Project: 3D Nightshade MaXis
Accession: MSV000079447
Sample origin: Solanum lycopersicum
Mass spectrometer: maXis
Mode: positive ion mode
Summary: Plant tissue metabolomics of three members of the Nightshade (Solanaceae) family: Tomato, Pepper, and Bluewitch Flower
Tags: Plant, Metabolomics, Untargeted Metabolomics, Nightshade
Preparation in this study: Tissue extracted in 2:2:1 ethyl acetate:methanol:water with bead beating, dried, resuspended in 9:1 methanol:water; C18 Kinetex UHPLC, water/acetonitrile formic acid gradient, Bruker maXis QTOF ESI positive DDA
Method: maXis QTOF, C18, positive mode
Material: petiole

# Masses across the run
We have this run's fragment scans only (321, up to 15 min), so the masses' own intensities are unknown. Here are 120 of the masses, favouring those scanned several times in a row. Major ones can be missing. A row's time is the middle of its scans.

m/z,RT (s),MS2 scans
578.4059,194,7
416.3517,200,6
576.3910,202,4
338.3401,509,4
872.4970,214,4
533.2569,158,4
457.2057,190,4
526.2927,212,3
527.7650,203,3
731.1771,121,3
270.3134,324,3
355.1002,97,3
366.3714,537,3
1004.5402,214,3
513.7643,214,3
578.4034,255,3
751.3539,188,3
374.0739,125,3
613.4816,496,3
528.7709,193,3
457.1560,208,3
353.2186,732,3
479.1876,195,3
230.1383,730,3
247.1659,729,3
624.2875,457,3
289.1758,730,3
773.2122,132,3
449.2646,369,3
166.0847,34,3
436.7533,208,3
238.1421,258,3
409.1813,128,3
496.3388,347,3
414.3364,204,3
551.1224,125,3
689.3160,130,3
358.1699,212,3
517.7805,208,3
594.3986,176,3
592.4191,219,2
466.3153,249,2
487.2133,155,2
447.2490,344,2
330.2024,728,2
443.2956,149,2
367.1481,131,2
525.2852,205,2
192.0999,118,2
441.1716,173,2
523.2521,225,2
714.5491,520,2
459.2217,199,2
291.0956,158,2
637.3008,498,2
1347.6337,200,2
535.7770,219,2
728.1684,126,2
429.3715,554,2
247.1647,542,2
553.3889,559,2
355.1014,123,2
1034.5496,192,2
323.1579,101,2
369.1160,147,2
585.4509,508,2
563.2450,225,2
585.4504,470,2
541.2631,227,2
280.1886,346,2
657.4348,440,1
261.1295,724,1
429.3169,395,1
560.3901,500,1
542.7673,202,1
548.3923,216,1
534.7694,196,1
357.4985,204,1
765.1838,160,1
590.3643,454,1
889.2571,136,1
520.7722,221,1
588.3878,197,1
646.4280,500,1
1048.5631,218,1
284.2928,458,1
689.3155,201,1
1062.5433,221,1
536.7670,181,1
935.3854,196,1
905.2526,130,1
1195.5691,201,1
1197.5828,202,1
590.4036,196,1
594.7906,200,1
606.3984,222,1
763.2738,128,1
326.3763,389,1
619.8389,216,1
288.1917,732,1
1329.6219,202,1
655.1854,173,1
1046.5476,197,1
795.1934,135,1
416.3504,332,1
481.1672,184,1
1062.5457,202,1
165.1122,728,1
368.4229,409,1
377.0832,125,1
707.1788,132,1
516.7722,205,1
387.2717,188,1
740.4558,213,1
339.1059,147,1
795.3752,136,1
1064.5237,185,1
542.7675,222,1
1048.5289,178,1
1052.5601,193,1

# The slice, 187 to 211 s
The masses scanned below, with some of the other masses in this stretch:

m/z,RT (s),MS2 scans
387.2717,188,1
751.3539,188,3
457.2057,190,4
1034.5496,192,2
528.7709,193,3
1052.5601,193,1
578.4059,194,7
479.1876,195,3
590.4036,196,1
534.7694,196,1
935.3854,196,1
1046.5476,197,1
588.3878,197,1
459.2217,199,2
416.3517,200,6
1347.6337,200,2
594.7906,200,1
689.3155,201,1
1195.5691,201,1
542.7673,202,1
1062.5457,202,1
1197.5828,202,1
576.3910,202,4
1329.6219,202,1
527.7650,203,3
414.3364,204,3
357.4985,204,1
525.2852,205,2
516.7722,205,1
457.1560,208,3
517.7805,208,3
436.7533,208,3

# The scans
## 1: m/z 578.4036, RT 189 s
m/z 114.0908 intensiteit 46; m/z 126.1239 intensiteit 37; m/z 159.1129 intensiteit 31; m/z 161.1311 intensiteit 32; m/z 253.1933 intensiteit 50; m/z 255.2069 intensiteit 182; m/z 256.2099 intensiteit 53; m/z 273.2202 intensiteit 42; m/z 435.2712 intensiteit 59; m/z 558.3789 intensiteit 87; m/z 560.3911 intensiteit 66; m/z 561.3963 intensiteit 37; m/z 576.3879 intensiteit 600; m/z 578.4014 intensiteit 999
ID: Ion C33H56NO7+, likely [M+H]+ of C33H55NO7; structure open.

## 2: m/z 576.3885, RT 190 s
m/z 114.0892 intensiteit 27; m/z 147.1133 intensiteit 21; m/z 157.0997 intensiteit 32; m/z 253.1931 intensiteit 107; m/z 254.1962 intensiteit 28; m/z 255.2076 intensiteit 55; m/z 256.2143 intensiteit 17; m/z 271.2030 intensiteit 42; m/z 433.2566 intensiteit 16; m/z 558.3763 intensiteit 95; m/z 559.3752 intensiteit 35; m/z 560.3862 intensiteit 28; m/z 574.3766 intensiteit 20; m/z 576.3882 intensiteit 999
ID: [M+H]+ of C33H53NO7; a weak lead is 3beta-{O-glucopyranosyloxy}-22alphaN-spirosol-5-ene, CC1CCC2(NC1)OC1CC3C4CC=C5CC(OC6OC(CO)C(O)C(O)C6O)CCC5(C)C4CCC3(C)C1C2C or something close to it. Estimated probability 0.57. Likely class: Steroids and steroid derivatives.
Peaks: 157.0997 = C12H13+; 253.1931 = C19H25+; 255.2076 = C19H27+; 271.2030 = C19H27O+; 433.2566 = C25H37O6+; 558.3763 = C33H52NO6+ (H2O lost); 576.3882 = precursor

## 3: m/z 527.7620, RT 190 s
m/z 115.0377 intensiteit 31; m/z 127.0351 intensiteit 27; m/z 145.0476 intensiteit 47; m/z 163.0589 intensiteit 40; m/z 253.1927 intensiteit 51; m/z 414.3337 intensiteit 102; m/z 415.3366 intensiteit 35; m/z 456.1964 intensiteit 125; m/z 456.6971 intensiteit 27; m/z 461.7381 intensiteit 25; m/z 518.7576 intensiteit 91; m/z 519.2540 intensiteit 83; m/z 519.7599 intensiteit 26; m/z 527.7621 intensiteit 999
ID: By mass alone: 115.0377 C5H7O3+. No confident formula. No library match.

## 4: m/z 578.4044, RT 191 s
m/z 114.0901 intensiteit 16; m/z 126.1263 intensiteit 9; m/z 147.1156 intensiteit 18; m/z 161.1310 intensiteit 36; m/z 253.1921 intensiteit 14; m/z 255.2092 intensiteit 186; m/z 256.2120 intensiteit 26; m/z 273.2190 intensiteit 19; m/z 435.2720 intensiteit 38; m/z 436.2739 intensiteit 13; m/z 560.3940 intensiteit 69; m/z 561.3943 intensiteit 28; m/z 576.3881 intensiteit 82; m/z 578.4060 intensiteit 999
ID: By mass alone: 161.1310 C12H17+, 147.1156 C11H15+. No confident formula. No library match.

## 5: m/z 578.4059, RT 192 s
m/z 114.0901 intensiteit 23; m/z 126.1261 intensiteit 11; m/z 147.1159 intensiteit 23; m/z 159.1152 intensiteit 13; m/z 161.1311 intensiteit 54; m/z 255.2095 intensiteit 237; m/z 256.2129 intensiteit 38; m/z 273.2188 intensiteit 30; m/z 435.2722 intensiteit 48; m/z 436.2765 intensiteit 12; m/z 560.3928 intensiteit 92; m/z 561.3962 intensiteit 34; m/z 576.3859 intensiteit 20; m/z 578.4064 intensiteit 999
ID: Neutral losses: H2O to 560.3928. Candidate ion formulas, none certain: C33H56NO7+ 0.78. The first would be C33H55NO7 as [M+H]+. Assuming C33H56NO7+: assigned product ions: 560.3928 C33H54NO6+, 435.2722 C25H39O6+, 273.2188 C19H29O+, 255.2095 C19H27+, 161.1311 C12H17+, 159.1152 C12H15+, 147.1159 C11H15+, 126.1261 C8H16N+, 114.0901 C6H12NO+. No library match.

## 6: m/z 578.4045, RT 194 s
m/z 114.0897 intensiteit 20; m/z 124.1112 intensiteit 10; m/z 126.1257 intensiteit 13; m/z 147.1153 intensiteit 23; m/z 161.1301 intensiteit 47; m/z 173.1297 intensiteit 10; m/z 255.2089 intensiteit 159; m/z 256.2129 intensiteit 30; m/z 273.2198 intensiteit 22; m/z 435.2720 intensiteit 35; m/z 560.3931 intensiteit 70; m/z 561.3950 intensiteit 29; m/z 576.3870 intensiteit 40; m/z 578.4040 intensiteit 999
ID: Likely CC1CCC2(NC1)OC1CC3C4CCC5CC(OC6OC(CO)C(O)C(O)C6O)CCC5(C)C4CCC3(C)C1C2C or a close isomer (C33H55NO7, [M+H]+). Estimated probability 0.70. Likely class: Steroids and steroid derivatives.
Peaks: 114.0897 = C6H12NO+; 124.1112 = C8H14N+; 126.1257 = C8H16N+; 147.1153 = C11H15+; 161.1301 = C12H17+; 255.2089 = C19H27+; 273.2198 = C19H29O+; 435.2720 = C25H39O6+; 560.3931 = C33H54NO6+ (H2O lost); 578.4040 = precursor

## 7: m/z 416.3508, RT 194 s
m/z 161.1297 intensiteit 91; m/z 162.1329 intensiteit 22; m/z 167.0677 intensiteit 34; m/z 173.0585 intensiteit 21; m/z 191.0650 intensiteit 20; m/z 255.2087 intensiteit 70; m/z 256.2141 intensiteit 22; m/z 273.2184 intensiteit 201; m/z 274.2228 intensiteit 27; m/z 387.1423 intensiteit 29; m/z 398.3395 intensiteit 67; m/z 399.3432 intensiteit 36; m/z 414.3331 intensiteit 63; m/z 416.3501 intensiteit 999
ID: Tentatively Tomatidine, CC1CCC2(NC1)OC1CC3C4CCC5CC(O)CCC5(C)C4CCC3(C)C1C2C (C27H45NO2, [M+H]+). Estimated probability 0.58. Likely class: Steroids and steroid derivatives. This scan alone may not settle the call.
Structure candidates for C27H45NO2 [M+H]+, most likely first: 58% Tomatidine, CC1CCC2(NC1)OC1CC3C4CCC5CC(O)CCC5(C)C4CCC3(C)C1C2C; 4% C=C(CN)CCC1OC2CC3C4CCC5CC(O)CCC5(C)C4CCC3(C)C2C1C; 3% CC1=C(CCC(C)CN)OC2CC3C4CCC5CC(O)CCC5(C)C4CCC3(C)C12; 35% other
Peaks: 173.0585 = C11H9O2+; 255.2087 = C19H27+; 273.2184 = C19H29O+; 398.3395 = C27H44NO+ (H2O lost); 416.3501 = precursor

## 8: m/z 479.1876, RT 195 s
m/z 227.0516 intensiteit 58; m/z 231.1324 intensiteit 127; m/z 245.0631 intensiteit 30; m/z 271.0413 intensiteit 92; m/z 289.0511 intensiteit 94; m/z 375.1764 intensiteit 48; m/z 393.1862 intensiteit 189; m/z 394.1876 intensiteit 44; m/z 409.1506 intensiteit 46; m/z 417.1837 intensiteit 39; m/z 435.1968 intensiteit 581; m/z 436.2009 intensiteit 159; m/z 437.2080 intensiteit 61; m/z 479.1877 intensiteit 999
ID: Ion C22H32NaO10+, likely [M+Na]+ of C22H32O10; structure open. Estimated probability 0.95.
Structure candidates for C22H32O10 [M+Na]+, most likely first: 19% CC1=CC(=O)CC(C)(C)C1C=CC(C)OC1OC(COC(=O)CC(=O)O)C(O)C(O)C1O (in silico); 81% other
Peaks: 231.1324 = C13H20NaO2+; 245.0631 = C10H13O7+; 417.1837 = C21H30NaO7+ (CH2O3 lost); 435.1968 = C21H32NaO8+ (CO2 lost); 479.1877 = precursor

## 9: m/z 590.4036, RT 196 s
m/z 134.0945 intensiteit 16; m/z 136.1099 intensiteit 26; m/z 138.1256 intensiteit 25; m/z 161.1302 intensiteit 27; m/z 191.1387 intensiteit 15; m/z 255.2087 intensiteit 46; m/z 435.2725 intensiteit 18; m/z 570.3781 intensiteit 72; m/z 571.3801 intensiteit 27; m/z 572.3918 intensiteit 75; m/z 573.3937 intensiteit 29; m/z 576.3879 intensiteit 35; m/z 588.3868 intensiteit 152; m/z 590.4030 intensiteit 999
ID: Neutral losses: H2O to 572.3918. By mass alone: 134.0945 C9H12N+. No confident formula. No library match.

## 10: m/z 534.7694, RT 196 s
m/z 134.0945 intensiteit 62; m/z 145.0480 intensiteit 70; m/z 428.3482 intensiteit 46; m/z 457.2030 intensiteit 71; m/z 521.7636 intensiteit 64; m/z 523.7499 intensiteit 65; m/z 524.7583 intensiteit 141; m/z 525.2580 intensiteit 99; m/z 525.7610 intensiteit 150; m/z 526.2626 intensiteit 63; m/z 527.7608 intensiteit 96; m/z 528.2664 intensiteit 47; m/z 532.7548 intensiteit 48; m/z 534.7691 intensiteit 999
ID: By mass alone: 134.0945 C9H12N+. No confident formula. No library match.

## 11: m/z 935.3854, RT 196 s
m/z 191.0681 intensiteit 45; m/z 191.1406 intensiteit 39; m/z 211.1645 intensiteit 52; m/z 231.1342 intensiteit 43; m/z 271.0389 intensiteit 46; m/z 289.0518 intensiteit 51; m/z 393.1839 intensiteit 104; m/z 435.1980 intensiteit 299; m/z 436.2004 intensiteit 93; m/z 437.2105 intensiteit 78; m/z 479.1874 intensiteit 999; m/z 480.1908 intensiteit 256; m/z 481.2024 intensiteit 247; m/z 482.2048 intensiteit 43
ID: Appears at about the same time as scan 8, and the two masses fit one molecule, C22H32O10, as [M+Na]+ there and [2M+Na]+ here. The ion is then C44H64NaO20+.
Peaks: 191.0681 = C11H11O3+; 211.1645 = C11H24NaO2+; 231.1342 = C13H20NaO2+; 271.0389 = C9H12NaO8+

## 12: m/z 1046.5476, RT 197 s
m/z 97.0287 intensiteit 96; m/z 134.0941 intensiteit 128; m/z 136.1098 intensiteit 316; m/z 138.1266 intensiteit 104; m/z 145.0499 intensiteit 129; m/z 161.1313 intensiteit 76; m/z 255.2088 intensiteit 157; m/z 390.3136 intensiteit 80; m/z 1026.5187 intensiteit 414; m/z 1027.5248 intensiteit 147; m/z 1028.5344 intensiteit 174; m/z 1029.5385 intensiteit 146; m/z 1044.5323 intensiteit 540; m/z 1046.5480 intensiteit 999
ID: Best ion formula, uncertain: C51H84NO21+. This scan alone may not settle the call. Estimated probability 0.79.
Peaks: 161.1313 = C12H17+; 255.2088 = C19H27+; 390.3136 = C28H40N+; 1028.5344 = C51H82NO20+ (H2O lost); 1029.5385 = C51H83NO20+•; 1046.5480 = precursor

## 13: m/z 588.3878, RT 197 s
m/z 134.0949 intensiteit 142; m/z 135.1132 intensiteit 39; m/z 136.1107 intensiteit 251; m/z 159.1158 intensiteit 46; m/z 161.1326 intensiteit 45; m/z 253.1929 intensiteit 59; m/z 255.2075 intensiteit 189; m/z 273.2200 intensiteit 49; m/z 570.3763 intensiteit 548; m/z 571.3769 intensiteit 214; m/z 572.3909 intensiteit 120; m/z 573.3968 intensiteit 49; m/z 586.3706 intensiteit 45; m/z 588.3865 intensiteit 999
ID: Neutral losses: H2O to 570.3763. By mass alone: 159.1158 C12H15+, 136.1107 C9H14N+, 134.0949 C9H12N+. No confident formula. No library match.

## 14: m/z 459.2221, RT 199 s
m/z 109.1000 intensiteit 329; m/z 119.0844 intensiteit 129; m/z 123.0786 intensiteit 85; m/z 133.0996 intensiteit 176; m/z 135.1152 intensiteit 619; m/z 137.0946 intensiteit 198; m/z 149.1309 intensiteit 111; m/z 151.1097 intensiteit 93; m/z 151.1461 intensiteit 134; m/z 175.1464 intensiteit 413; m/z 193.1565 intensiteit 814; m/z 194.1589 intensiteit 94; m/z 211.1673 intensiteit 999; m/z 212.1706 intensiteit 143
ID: [M+H]+ of C22H34O10; a weak lead is CC1=CC(=O)CC(C)(C)C1CCC(C)OC1OC(COC(=O)CC(=O)O)C(O)C(O)C1O or something close to it. Estimated probability 0.68. Likely class: Fatty Acyls.
Peaks: 109.1000 = C8H13+; 119.0844 = C9H11+; 123.0786 = C8H11O+; 133.0996 = C10H13+; 135.1152 = C10H15+; 137.0946 = C9H13O+; 149.1309 = C11H17+; 151.1097 = C10H15O+; 151.1461 = C11H19+; 175.1464 = C13H19+; 193.1565 = C13H21O+; 211.1673 = C13H23O2+

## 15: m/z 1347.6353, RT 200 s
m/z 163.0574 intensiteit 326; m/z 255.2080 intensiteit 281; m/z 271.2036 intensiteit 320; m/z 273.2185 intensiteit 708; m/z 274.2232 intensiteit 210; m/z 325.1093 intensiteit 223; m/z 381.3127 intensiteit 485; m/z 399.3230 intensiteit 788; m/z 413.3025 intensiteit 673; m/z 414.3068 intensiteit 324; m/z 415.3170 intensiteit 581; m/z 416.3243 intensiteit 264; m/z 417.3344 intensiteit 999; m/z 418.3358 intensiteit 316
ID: No confident formula. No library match.

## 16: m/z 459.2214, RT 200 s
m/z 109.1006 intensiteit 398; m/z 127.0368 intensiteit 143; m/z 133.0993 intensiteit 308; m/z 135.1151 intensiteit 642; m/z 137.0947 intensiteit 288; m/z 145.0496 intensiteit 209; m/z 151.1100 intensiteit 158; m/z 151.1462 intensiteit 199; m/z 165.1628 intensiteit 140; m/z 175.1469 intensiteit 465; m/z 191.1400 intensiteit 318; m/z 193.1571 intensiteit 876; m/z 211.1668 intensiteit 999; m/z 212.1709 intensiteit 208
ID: [M+H]+ of C22H34O10; a weak lead is CC1=CC(=O)CC(C)(C)C1CCC(C)OC1OC(COC(=O)CC(=O)O)C(O)C(O)C1O or something close to it. Estimated probability 0.66. Likely class: Fatty Acyls.
Peaks: 109.1006 = C8H13+; 127.0368 = C6H7O3+; 133.0993 = C10H13+; 135.1151 = C10H15+; 137.0947 = C9H13O+; 151.1100 = C10H15O+; 151.1462 = C11H19+; 165.1628 = C12H21+; 175.1469 = C13H19+; 193.1571 = C13H21O+; 211.1668 = C13H23O2+

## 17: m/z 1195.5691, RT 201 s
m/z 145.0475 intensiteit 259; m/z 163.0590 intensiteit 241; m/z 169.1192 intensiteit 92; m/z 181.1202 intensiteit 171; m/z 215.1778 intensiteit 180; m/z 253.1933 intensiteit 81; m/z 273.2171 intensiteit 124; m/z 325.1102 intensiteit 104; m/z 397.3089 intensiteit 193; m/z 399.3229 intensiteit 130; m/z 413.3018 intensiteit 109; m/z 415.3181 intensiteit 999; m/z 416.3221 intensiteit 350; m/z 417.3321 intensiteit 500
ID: [M+H-H2O]+ of C56H92O28; a weak lead is CC(CCC1(O)OC2CC3C4CC=C5CC(OC6OC(CO)C(OC7OC(CO)C(O)C(OC8OCC(O)C(O)C8O)C7OC7OC(CO)C(O)C(O)C7O)C(O)C6O)CCC5(C)C4CCC3(C)C2C1C)COC1OC(CO)C(O)C(O)C1O or something close to it. Estimated probability 0.52. Likely class: Steroids and steroid derivatives.
Peaks: 145.0475 = C6H9O4+; 163.0590 = C6H11O5+; 181.1202 = C11H17O2+; 215.1778 = C16H23+; 253.1933 = C19H25+; 273.2171 = C19H29O+; 325.1102 = C12H21O10+; 397.3089 = C27H41O2+; 399.3229 = C27H43O2+; 413.3018 = C27H41O3+; 415.3181 = C27H43O3+; 417.3321 = C27H45O3+

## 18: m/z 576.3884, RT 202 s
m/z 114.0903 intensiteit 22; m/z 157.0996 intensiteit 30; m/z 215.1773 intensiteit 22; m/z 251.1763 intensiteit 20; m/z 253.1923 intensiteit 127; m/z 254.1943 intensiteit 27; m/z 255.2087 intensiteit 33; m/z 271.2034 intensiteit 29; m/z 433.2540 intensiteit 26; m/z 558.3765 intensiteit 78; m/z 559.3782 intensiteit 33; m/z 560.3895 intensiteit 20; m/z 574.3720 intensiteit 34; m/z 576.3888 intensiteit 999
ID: Composition C33H54NO7+; not identified further. Estimated probability 0.98. Likely class: Steroids and steroid derivatives.
Peaks: 114.0903 = C6H12NO+; 157.0996 = C12H13+; 215.1773 = C16H23+; 251.1763 = C19H23+; 253.1923 = C19H25+; 255.2087 = C19H27+; 271.2034 = C19H27O+; 433.2540 = C25H37O6+; 558.3765 = C33H52NO6+ (H2O lost); 576.3888 = precursor

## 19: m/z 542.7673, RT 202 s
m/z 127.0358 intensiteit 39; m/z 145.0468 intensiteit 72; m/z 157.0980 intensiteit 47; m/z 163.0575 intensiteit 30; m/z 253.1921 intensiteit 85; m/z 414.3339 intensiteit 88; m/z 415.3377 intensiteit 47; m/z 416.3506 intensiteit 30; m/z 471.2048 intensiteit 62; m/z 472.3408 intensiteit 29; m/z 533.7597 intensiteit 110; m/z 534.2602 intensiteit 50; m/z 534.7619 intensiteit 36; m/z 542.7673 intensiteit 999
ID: No confident formula. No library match.

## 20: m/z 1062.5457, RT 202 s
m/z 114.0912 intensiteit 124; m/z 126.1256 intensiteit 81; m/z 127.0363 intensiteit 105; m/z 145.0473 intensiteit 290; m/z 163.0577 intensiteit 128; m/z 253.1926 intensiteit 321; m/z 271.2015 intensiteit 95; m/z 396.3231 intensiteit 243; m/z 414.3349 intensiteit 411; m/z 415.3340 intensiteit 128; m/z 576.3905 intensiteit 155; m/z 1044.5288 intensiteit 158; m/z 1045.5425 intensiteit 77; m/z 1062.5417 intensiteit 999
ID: Ion C51H84NO22+, likely [M+H]+ of C51H83NO22; structure open. Estimated probability 0.91. Likely class: Steroids and steroid derivatives.
Structure candidates for C51H83NO22 [M+H]+, most likely first: 11% CC1CCC2(NC1)OC1CC3C4CC=C5CC(OC6OC(CO)C(OC7OC(CO)C(O)C(OC8OC(CO)C(O)C(O)C8O)C7OC7OC(CO)C(O)C(O)C7O)C(O)C6O)CCC5(C)C4CCC3(C)C1C2C (in silico); 89% other
Peaks: 114.0912 = C6H12NO+; 126.1256 = C8H16N+; 145.0473 = C6H9O4+; 163.0577 = C6H11O5+; 253.1926 = C19H25+; 271.2015 = C19H27O+; 396.3231 = C27H42NO+; 414.3349 = C27H44NO2+; 415.3340 = C31H43+; 1044.5288 = C51H82NO21+ (H2O lost); 1045.5425 = C51H83NO21+•; 1062.5417 = precursor

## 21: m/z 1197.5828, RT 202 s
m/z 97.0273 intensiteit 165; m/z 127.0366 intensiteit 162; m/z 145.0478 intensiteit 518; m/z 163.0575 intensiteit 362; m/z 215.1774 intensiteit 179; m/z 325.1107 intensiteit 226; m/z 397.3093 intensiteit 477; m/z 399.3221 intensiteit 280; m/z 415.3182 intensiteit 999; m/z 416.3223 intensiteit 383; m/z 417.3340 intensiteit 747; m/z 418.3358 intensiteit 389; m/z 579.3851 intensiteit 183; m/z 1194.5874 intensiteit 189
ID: Composition C56H93O27+; not identified further. Estimated probability 0.92. Likely class: Steroids and steroid derivatives.
Peaks: 97.0273 = C5H5O2+; 145.0478 = C6H9O4+; 215.1774 = C16H23+; 325.1107 = C12H21O10+; 397.3093 = C27H41O2+; 399.3221 = C27H43O2+; 415.3182 = C27H43O3+; 417.3340 = C27H45O3+

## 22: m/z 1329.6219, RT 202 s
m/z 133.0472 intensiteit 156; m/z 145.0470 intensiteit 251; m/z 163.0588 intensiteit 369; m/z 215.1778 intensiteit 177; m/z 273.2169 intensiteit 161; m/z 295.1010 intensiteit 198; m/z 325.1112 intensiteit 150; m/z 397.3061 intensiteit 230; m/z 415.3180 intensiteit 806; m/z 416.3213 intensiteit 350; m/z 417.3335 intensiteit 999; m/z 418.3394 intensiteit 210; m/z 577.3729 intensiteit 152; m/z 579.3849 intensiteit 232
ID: Best ion formula, uncertain: C61H101O31+. Estimated probability 0.53.
Peaks: 163.0588 = C6H11O5+; 215.1778 = C16H23+; 295.1010 = C11H19O9+; 325.1112 = C12H21O10+; 397.3061 = C27H41O2+; 415.3180 = C27H43O3+; 417.3335 = C27H45O3+

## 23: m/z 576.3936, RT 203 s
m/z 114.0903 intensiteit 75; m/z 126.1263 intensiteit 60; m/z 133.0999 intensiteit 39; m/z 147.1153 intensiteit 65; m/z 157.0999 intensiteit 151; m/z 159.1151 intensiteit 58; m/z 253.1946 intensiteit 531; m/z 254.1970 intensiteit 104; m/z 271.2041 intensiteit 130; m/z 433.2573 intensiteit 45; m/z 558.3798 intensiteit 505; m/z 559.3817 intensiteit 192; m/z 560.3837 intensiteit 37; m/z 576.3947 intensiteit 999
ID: Neutral losses: H2O to 558.3798. By mass alone: 159.1151 C12H15+, 157.0999 C12H13+, 147.1153 C11H15+, 133.0999 C10H13+, 126.1263 C8H16N+. No confident formula. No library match.

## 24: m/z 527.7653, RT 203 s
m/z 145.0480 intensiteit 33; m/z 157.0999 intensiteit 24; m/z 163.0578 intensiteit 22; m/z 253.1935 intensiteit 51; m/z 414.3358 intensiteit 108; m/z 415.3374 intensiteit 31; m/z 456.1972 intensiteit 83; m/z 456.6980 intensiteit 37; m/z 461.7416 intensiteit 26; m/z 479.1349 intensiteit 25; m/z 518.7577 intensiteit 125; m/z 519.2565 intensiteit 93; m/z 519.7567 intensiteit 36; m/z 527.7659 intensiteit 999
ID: By mass alone: 157.0999 C12H13+. No confident formula. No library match.

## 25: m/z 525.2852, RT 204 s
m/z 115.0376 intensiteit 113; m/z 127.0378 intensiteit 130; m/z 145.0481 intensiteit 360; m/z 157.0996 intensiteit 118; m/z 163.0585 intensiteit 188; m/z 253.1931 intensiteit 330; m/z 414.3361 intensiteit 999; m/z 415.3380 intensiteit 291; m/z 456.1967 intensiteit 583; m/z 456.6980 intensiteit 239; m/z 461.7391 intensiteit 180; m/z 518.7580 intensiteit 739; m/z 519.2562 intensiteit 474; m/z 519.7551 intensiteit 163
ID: By mass alone: 157.0996 C12H13+, 115.0376 C5H7O3+. No confident formula. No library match.

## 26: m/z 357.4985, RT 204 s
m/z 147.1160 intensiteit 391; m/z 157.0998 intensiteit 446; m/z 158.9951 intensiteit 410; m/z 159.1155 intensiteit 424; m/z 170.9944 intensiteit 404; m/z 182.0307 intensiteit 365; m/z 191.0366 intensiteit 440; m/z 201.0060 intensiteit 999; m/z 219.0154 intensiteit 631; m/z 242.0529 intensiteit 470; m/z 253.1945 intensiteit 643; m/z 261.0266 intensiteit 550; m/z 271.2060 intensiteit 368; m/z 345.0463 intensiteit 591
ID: By mass alone: 157.0998 C12H13+, 147.1160 C11H15+. No confident formula. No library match.

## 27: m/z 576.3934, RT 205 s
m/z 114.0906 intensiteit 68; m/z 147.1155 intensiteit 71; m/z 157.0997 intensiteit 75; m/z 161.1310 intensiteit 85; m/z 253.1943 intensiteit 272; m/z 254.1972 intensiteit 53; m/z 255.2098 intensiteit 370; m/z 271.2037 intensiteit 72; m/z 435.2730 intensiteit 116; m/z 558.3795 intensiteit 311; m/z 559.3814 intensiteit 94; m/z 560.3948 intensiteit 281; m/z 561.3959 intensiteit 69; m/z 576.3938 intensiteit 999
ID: Neutral losses: H2O to 558.3795. By mass alone: 161.1310 C12H17+, 157.0997 C12H13+, 147.1155 C11H15+. No confident formula. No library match.

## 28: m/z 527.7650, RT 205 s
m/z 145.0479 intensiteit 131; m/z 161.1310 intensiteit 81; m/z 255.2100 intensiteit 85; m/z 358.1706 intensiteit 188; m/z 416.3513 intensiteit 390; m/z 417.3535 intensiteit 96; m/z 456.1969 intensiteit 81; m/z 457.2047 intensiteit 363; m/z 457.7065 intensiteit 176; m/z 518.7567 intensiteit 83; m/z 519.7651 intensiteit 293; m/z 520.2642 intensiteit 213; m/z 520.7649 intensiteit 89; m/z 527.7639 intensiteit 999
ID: By mass alone: 161.1310 C12H17+. No confident formula. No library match.

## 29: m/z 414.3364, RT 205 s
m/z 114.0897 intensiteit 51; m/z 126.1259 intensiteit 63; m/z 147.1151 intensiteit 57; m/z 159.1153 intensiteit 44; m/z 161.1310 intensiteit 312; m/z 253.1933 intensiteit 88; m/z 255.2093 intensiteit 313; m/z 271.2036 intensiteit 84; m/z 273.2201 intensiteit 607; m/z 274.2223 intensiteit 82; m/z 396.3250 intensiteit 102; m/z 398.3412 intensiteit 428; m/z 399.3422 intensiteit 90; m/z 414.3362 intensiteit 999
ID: Tentatively Solasodine, CC1CCC2(NC1)OC1CC3C4CC=C5CC(O)CCC5(C)C4CCC3(C)C1C2C (C27H43NO2, [M+H]+). Estimated probability 0.60. Likely class: Steroids and steroid derivatives.
Structure candidates for C27H43NO2 [M+H]+, most likely first: 60% Solasodine, CC1CCC2(NC1)OC1CC3C4CC=C5CC(O)CCC5(C)C4CCC3(C)C1C2C; 3% CC1CCC2(NC1)OC1CC3C4CCC5CCC=C(O)C5(C)C4CCC3(C)C1C2C; 37% other
Peaks: 114.0897 = C6H12NO+; 126.1259 = C8H16N+; 147.1151 = C11H15+; 159.1153 = C12H15+; 161.1310 = C12H17+; 253.1933 = C19H25+; 255.2093 = C19H27+; 271.2036 = C19H27O+; 273.2201 = C19H29O+; 396.3250 = C27H42NO+ (H2O lost); 414.3362 = precursor

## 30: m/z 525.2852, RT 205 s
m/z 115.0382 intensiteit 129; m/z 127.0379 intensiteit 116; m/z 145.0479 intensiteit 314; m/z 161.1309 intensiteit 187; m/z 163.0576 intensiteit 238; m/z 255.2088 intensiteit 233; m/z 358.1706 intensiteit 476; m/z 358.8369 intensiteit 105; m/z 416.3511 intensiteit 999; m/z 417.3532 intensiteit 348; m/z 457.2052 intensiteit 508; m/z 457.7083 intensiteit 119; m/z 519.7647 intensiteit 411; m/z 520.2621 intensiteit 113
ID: By mass alone: 161.1309 C12H17+, 115.0382 C5H7O3+. No confident formula. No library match.

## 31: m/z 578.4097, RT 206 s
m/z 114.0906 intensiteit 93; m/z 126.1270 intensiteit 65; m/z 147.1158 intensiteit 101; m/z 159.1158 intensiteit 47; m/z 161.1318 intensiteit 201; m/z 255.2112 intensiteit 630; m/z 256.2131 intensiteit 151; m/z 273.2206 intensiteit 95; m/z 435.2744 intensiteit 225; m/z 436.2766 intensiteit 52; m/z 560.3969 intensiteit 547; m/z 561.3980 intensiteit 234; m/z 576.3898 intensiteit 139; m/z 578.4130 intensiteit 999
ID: Neutral losses: H2O to 560.3969. By mass alone: 161.1318 C12H17+, 159.1158 C12H15+, 147.1158 C11H15+, 126.1270 C8H16N+. No confident formula. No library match.

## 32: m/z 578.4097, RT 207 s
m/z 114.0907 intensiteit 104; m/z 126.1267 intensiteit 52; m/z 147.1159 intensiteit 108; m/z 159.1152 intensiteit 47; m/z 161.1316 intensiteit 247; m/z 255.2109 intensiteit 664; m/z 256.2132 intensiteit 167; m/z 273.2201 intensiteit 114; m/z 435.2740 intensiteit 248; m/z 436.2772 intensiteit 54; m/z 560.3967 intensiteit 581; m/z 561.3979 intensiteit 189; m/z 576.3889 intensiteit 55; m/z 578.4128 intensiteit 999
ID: Neutral losses: H2O to 560.3967. By mass alone: 161.1316 C12H17+, 159.1152 C12H15+, 147.1159 C11H15+, 126.1267 C8H16N+, 114.0907 C6H12NO+. No confident formula. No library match.

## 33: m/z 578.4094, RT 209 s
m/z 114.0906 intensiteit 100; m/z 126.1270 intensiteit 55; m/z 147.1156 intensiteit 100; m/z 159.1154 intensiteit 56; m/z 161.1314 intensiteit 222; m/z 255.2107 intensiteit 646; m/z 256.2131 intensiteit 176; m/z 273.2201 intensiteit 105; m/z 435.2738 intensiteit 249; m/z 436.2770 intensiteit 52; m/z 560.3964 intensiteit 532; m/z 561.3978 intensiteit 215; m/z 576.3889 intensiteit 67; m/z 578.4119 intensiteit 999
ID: Neutral losses: H2O to 560.3964. By mass alone: 161.1314 C12H17+, 159.1154 C12H15+, 147.1156 C11H15+, 126.1270 C8H16N+. No confident formula. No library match.

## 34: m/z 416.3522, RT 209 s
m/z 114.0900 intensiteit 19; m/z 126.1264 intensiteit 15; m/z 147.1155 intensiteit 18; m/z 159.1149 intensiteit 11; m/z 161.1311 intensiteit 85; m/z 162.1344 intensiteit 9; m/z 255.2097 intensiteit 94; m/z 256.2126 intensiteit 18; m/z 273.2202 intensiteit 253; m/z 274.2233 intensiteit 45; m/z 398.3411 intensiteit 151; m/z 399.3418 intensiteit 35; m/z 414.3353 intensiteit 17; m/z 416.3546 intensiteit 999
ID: Neutral losses: H2O to 398.3411. By mass alone: 161.1311 C12H17+, 147.1155 C11H15+, 126.1264 C8H16N+. No confident formula. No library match.

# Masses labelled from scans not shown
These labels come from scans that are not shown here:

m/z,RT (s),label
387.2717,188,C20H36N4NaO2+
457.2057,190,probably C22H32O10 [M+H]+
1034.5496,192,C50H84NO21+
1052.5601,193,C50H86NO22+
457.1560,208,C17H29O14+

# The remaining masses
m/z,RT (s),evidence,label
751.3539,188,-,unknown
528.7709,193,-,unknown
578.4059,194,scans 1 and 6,"likely CC1CCC2(NC1)OC1CC3C4CCC5CC(OC6OC(CO)C(O)C(O)C6O)CCC5(C)C4CCC3(C)C1C2C or an isomer, C33H55NO7 [M+H]+"
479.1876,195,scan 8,probably C22H32O10 [M+Na]+
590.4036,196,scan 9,unknown
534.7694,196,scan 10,unknown
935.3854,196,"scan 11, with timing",probably [2M+Na]+ of the molecule that gives 479.1876 (C22H32O10)
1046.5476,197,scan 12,tentatively C51H84NO21+
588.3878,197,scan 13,unknown
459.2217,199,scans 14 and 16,"tentatively CC1=CC(=O)CC(C)(C)C1CCC(C)OC1OC(COC(=O)CC(=O)O)C(O)C(O)C1O or an isomer, C22H34O10 [M+H]+"
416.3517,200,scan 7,"tentatively Tomatidine, C27H45NO2 [M+H]+"
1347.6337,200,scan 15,unknown
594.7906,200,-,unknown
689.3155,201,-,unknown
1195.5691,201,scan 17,"tentatively CC(CCC1(O)OC2CC3C4CC=C5CC(OC6OC(CO)C(OC7OC(CO)C(O)C(OC8OCC(O)C(O)C8O)C7OC7OC(CO)C(O)C(O)C7O)C(O)C6O)CCC5(C)C4CCC3(C)C2C1C)COC1OC(CO)C(O)C(O)C1O or an isomer, C56H92O28 [M+H-H2O]+"
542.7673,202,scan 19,unknown
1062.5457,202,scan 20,probably C51H83NO22 [M+H]+
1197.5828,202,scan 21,C56H93O27+
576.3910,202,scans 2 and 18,"tentatively 3beta-{O-glucopyranosyloxy}-22alphaN-spirosol-5-ene or an isomer, C33H53NO7 [M+H]+"
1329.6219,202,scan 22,tentatively C61H101O31+
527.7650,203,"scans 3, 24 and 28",unknown
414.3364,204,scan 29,"tentatively Solasodine, C27H43NO2 [M+H]+"
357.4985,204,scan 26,unknown
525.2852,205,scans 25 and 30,unknown
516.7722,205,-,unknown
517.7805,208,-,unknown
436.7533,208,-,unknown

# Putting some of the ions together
- At 195 s, 2 masses probably come from one molecule, C22H32O10: 479.1876 [M+Na]+ and 935.3854 [2M+Na]+.